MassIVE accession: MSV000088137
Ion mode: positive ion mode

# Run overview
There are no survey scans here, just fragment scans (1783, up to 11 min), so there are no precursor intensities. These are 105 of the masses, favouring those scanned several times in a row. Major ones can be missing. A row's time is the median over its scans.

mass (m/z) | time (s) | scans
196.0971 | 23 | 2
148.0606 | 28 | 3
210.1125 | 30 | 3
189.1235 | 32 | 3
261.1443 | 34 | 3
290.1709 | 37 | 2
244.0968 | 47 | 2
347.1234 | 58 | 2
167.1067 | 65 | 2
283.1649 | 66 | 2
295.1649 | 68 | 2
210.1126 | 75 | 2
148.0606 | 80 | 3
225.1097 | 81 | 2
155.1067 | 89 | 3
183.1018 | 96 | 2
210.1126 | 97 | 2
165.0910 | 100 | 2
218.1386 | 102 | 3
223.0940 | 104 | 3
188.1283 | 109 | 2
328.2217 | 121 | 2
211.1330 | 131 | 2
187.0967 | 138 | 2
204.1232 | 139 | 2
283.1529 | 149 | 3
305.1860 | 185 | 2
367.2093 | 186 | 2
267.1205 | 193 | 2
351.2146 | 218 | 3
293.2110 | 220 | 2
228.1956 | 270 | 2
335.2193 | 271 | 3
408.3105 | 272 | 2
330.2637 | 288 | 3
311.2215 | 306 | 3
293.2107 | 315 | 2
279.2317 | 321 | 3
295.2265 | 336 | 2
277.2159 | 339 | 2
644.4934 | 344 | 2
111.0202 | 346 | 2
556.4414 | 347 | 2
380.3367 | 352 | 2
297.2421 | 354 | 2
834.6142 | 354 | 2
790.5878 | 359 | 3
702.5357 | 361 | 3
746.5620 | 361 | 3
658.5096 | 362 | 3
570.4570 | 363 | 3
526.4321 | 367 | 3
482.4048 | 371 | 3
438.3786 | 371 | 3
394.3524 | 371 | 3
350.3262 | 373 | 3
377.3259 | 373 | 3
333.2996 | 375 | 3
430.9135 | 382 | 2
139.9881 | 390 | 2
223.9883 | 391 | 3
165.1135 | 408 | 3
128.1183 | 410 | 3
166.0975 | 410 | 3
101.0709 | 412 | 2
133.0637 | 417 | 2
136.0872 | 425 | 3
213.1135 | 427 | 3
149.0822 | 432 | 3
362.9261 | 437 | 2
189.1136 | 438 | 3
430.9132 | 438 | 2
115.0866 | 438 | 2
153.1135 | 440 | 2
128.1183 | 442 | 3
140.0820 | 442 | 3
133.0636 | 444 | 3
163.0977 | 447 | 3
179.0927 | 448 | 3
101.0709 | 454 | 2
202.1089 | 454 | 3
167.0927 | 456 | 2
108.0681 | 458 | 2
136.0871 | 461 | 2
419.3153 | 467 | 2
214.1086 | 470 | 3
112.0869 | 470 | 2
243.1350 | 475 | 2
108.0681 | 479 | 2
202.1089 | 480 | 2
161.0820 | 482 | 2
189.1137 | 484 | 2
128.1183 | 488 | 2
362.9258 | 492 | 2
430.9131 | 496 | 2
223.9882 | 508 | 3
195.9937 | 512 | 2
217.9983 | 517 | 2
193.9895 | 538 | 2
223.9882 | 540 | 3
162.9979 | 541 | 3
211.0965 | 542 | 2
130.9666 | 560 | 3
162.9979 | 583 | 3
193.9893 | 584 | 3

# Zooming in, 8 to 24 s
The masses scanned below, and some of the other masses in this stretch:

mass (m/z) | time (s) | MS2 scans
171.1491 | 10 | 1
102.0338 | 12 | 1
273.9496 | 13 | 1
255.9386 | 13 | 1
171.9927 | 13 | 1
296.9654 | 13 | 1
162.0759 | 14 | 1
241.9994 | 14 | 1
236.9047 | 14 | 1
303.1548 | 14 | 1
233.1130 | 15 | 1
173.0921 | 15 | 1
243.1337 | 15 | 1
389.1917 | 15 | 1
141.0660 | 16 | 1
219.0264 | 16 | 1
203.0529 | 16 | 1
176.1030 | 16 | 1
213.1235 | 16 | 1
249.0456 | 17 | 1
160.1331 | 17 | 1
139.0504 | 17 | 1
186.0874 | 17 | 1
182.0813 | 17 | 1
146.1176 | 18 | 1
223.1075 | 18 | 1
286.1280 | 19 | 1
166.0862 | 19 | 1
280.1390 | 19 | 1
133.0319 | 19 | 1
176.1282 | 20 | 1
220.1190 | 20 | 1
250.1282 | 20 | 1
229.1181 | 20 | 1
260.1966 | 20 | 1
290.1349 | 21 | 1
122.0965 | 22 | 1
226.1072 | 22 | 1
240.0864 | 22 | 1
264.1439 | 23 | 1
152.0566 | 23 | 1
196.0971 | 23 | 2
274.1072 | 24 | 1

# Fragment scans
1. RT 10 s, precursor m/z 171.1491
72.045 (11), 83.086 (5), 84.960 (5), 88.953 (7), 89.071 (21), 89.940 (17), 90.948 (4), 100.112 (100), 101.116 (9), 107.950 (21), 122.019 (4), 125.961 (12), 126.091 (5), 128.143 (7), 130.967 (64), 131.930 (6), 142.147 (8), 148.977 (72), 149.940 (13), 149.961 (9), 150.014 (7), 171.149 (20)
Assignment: Likely formula C9H18N2O ([M+H]+, ion C9H19N2O+). Much of the strong signal is not assigned to this ion.

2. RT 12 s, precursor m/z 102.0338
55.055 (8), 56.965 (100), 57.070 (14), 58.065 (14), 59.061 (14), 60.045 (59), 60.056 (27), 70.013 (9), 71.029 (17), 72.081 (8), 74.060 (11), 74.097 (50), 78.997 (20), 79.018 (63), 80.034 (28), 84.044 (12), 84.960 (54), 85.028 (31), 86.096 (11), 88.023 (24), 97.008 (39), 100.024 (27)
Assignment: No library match. No confident formula.

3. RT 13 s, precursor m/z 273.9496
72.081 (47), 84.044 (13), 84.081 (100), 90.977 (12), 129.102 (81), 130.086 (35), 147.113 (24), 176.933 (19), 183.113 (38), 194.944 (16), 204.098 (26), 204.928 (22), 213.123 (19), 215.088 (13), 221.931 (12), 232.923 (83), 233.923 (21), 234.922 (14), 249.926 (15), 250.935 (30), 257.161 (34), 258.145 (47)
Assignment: Likely inorganic or metal-containing ion. This scan alone may not settle the call.

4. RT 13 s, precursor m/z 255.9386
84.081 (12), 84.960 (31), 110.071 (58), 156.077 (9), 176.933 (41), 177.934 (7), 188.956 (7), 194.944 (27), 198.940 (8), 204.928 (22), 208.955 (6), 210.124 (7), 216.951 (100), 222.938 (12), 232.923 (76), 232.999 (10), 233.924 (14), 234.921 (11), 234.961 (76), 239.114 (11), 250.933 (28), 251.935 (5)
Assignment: Likely inorganic or metal-containing ion.

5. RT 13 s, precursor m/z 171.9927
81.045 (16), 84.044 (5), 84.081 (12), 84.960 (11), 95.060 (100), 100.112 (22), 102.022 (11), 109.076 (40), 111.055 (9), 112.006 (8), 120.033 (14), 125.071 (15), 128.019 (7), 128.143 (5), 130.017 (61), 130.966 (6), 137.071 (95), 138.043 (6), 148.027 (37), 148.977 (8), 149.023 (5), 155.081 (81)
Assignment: Likely inorganic or metal-containing ion. This scan alone may not settle the call.

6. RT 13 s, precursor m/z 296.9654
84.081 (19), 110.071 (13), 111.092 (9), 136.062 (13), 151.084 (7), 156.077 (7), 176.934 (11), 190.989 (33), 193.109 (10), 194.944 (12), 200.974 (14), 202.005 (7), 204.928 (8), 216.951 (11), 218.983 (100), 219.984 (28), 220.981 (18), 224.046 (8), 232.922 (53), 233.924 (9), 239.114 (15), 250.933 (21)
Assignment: Likely inorganic or metal-containing ion.

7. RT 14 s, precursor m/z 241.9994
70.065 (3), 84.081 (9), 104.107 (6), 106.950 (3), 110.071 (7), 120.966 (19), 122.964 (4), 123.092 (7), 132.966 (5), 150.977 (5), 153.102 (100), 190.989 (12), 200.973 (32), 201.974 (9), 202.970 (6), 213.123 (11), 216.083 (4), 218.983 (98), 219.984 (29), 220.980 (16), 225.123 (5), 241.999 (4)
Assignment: Likely inorganic or metal-containing ion. This scan alone may not settle the call.

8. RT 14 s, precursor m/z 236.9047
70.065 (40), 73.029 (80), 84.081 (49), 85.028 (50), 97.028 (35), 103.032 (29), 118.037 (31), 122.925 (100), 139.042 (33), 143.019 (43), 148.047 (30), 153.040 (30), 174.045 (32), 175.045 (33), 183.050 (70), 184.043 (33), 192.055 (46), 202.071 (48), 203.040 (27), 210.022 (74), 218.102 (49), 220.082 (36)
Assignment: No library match. No confident formula.

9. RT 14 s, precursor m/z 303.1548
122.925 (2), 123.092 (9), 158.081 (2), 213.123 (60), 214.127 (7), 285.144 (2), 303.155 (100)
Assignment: [M+H]+ of C13H22N2O6; best candidate, uncertain: Mycosporine glutaminol, COC1=C(NC(CO)CCC(N)=O)CC(O)(CO)CC1=O. Class: Carboxylic acids and derivatives. This scan alone may not settle the call.
Assigned peaks:
  303.155 C13H23N2O6+ (precursor)
  213.123 C10H17N2O3+ loss of C3H6O3
  123.092 C7H11N2+
Candidates for C13H22N2O6 [M+H]+, with the chance of each:
  Mycosporine glutaminol, COC1=C(NC(CO)CCC(N)=O)CC(O)(CO)CC1=O 0.58
  Mycosporine-ornithine, COC1=C(NCCCC(N)C(=O)O)CC(O)(CO)CC1=O 0.06
  not listed 0.36

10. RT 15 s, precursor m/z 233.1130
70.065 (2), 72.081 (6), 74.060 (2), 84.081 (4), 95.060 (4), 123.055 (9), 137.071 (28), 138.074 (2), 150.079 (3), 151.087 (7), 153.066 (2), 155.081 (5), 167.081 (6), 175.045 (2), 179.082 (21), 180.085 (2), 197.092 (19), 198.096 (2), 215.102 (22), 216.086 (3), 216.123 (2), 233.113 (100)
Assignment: Likely formula C9H16N2O5 ([M+H]+, ion C9H17N2O5+).
Assigned peaks:
  233.113 C9H17N2O5+ (precursor)
  216.086 C9H14NO5+ loss of NH3
  215.102 C9H15N2O4+ loss of H2O
  197.092 C9H13N2O3+ loss of 2 H2O
  179.082 C9H11N2O2+ loss of 3 H2O
  167.081 C8H11N2O2+
  155.081 C7H11N2O2+ loss of C2H6O3
  153.066 C7H9N2O2+
  151.087 C8H11N2O+
  150.079 C8H10N2O+•
  137.071 C7H9N2O+
  123.055 C6H7N2O+
  95.060 C5H7N2+
  84.081 C5H10N+
  74.060 C3H8NO+
  72.081 C4H10N+
  70.065 C4H8N+
Candidates for C9H16N2O5 [M+H]+, with the chance of each:
  CC(O)c1ncc(C(O)C(O)C(O)CO)[nH]1 0.44
  not listed 0.56

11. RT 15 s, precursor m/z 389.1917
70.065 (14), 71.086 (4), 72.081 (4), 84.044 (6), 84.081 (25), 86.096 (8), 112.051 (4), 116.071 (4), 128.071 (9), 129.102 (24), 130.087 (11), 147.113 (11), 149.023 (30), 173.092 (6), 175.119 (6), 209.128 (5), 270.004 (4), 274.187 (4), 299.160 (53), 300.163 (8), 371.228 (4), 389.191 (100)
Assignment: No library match. No confident formula. Small ions: 173.092 C7H13N2O3+, 147.113 C6H15N2O2+, 130.087 C6H12NO2+, 129.102 C6H13N2O+, 128.071 C6H10NO2+, 116.071 C5H10NO2+, 112.051 C4H6N3O+, 86.096 C5H12N+, 84.081 C5H10N+, 84.044 C4H6NO+, 72.081 C4H10N+, 71.086 C5H11+, 70.065 C4H8N+. Often a marker: 86.096 (leucine or isoleucine immonium), 84.081 (lysine or pipecolate immonium), 70.065 (proline immonium); isomers are possible.

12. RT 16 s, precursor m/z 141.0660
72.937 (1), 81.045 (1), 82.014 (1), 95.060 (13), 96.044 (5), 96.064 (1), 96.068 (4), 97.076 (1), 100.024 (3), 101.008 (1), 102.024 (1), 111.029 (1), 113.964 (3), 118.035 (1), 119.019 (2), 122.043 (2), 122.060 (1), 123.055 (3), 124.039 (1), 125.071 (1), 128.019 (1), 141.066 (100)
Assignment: Likely formula C6H8N2O2 ([M+H]+, ion C6H9N2O2+).
Assigned peaks:
  141.066 C6H9N2O2+ (precursor)
  124.039 C6H6NO2+ loss of NH3
  123.055 C6H7N2O+ loss of H2O
  97.076 C5H9N2+ loss of CO2
  96.044 C5H6NO+ loss of CH3NO
  95.060 C5H7N2+ loss of CH2O2
  81.045 C4H5N2+ loss of C2H4O2

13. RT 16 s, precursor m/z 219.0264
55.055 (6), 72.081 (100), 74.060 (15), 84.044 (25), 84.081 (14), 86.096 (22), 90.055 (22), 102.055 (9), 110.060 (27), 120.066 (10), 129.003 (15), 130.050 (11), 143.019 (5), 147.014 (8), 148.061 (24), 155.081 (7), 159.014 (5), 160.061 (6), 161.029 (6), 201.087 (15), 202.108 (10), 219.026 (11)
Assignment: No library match. No confident formula. Small ions: 130.050 C5H8NO3+, 102.055 C4H8NO2+, 90.055 C3H8NO2+, 84.044 C4H6NO+, 74.060 C3H8NO+. Often a marker: 84.044 (glutamate or glutamine fragment); isomers are possible.

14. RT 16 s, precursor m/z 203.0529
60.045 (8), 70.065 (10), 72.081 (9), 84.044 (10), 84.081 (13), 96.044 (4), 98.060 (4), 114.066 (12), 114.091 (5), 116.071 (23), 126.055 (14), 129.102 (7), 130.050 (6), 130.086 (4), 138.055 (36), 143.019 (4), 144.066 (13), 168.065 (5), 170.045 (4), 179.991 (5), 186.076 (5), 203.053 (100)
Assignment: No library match. No confident formula. Small ions: 138.055 C7H8NO2+, 130.050 C5H8NO3+, 126.055 C6H8NO2+, 98.060 C5H8NO+, 96.044 C5H6NO+, 84.044 C4H6NO+, 60.045 C2H6NO+. Often a marker: 84.044 (glutamate or glutamine fragment); isomers are possible.

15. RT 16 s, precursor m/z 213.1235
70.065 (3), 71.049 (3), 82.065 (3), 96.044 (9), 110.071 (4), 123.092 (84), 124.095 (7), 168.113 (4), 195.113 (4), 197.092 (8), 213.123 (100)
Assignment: The ion is C10H17N2O3+.
Assigned peaks:
  213.123 C10H17N2O3+ (precursor)
  197.092 C9H13N2O3+ loss of CH4
  195.113 C10H15N2O2+ loss of H2O
  123.092 C7H11N2+ loss of C3H6O3
  96.044 C5H6NO+

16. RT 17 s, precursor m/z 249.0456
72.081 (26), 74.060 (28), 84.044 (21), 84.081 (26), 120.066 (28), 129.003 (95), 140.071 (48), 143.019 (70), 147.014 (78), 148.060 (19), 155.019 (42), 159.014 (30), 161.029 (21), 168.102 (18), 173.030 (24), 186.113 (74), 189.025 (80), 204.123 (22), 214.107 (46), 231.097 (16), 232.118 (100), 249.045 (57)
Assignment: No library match. No confident formula. Neutral losses: C2H4O2 to 189.025.

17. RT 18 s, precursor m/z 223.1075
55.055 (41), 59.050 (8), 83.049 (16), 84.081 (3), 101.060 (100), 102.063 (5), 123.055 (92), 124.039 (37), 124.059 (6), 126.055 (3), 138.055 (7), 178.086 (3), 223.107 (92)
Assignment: [M]+ of C11H15N2O3; best candidate, uncertain: 5-(3-carbamoylpyridin-1-ium-1-yl)pentanoic acid, NC(=O)c1ccc[n+](CCCCC(=O)O)c1.
Assigned peaks:
  223.107 C11H15N2O3+ (precursor)
  138.055 C7H8NO2+ loss of C4H7NO
  124.039 C6H6NO2+ loss of C5H9NO
  123.055 C6H7N2O+
  101.060 C5H9O2+
  83.049 C5H7O+
  59.050 C3H7O+
  55.055 C4H7+
Candidates for C11H15N2O3 [M]+, with the chance of each:
  5-(3-carbamoylpyridin-1-ium-1-yl)pentanoic acid, NC(=O)c1ccc[n+](CCCCC(=O)O)c1 0.53
  5-(4-carbamoylpyridin-1-ium-1-yl)pentanoic acid, NC(=O)c1cc[n+](CCCCC(=O)O)cc1 0.12
  not listed 0.35

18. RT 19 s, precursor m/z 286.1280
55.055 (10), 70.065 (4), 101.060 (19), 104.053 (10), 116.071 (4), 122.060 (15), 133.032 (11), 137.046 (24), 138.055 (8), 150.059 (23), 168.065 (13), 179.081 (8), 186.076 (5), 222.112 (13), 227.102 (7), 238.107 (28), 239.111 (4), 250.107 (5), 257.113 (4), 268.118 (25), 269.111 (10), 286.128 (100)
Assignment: Ion formula probably C13H20NO6+. This ion alone may not settle the call.
Assigned peaks:
  286.128 C13H20NO6+ (precursor)
  268.118 C13H18NO5+ loss of H2O
  250.107 C13H16NO4+ loss of 2 H2O
  238.107 C12H16NO4+ loss of CH4O2
  222.112 C12H16NO3+ loss of CH2O2 + H2O
  186.076 C8H12NO4+
  168.065 C8H10NO3+
  138.055 C7H8NO2+
  122.060 C7H8NO+
  116.071 C5H10NO2+
  101.060 C5H9O2+
  70.065 C4H8N+
  55.055 C4H7+

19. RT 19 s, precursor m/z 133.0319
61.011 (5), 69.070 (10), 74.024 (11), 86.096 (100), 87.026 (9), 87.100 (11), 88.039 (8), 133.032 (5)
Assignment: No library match. No confident formula. Small ions: 69.070 C5H9+.

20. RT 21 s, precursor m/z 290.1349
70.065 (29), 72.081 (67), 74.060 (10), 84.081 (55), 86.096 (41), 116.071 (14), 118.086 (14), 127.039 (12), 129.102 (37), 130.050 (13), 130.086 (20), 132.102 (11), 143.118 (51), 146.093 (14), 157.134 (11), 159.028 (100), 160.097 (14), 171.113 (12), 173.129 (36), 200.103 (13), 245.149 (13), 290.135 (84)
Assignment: Likely formula C11H19N3O6 ([M+H]+, ion C11H20N3O6+).
Assigned peaks:
  290.135 C11H20N3O6+ (precursor)
  200.103 C8H14N3O3+ loss of C3H6O3
  173.129 C8H17N2O2+
  171.113 C8H15N2O2+
  160.097 C7H14NO3+
  159.028 C4H5N3O4+•
  157.134 C8H17N2O+
  146.093 C5H12N3O2+
  143.118 C7H15N2O+
  132.102 C6H14NO2+
  130.086 C6H12NO2+
  130.050 C5H8NO3+
  129.102 C6H13N2O+
  127.039 C6H7O3+
  118.086 C5H12NO2+
  116.071 C5H10NO2+
  86.096 C5H12N+
  84.081 C5H10N+
  74.060 C3H8NO+
  72.081 C4H10N+
  70.065 C4H8N+

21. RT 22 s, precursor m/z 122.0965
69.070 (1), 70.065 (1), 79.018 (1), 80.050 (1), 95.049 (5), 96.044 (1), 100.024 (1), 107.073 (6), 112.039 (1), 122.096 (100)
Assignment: Likely formula C8H11N ([M+H]+, ion C8H12N+).
Assigned peaks:
  122.096 C8H12N+ (precursor)
  107.073 C7H9N+•
  80.050 C5H6N+ loss of C3H6
  70.065 C4H8N+ loss of C4H4
  69.070 C5H9+ loss of C3H3N

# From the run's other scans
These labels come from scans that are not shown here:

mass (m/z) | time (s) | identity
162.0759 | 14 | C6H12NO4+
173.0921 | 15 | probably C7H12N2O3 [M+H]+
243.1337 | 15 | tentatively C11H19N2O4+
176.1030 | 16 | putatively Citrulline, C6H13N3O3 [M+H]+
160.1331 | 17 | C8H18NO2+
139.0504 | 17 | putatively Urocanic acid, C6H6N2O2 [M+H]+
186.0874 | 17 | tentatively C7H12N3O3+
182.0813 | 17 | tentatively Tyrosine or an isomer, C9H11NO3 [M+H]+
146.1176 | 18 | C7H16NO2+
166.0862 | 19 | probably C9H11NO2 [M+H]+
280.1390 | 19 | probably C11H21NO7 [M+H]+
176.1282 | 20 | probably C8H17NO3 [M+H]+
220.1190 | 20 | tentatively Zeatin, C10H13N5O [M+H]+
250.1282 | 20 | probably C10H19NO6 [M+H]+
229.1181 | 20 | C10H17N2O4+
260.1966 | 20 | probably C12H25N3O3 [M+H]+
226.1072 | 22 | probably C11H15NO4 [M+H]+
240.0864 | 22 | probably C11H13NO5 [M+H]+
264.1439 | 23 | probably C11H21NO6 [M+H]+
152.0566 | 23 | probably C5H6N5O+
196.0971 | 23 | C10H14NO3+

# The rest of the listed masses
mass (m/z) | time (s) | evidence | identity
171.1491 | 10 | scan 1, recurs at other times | probably C9H18N2O [M+H]+ (the spectrum may be mixed) (perhaps background, or a peak's tail)
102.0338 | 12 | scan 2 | unknown
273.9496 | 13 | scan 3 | probably an inorganic or metal-containing ion
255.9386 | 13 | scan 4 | probably an inorganic or metal-containing ion
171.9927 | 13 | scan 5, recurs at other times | probably an inorganic or metal-containing ion (perhaps background, or a peak's tail)
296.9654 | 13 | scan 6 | probably an inorganic or metal-containing ion
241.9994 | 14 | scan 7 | probably an inorganic or metal-containing ion
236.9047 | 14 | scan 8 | unknown
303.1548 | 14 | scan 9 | tentatively Mycosporine glutaminol, C13H22N2O6 [M+H]+
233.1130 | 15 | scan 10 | probably C9H16N2O5 [M+H]+
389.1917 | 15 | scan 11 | unknown
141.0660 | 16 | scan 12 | probably C6H8N2O2 [M+H]+
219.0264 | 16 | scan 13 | unknown
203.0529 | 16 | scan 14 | unknown
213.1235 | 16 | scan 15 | C10H17N2O3+
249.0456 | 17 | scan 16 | unknown
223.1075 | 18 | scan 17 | tentatively 5-(3-carbamoylpyridin-1-ium-1-yl)pentanoic acid, C11H15N2O3 [M]+
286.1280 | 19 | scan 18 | tentatively C13H20NO6+
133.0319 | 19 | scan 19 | unknown
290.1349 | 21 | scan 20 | probably C11H19N3O6 [M+H]+
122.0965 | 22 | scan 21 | probably C8H11N [M+H]+
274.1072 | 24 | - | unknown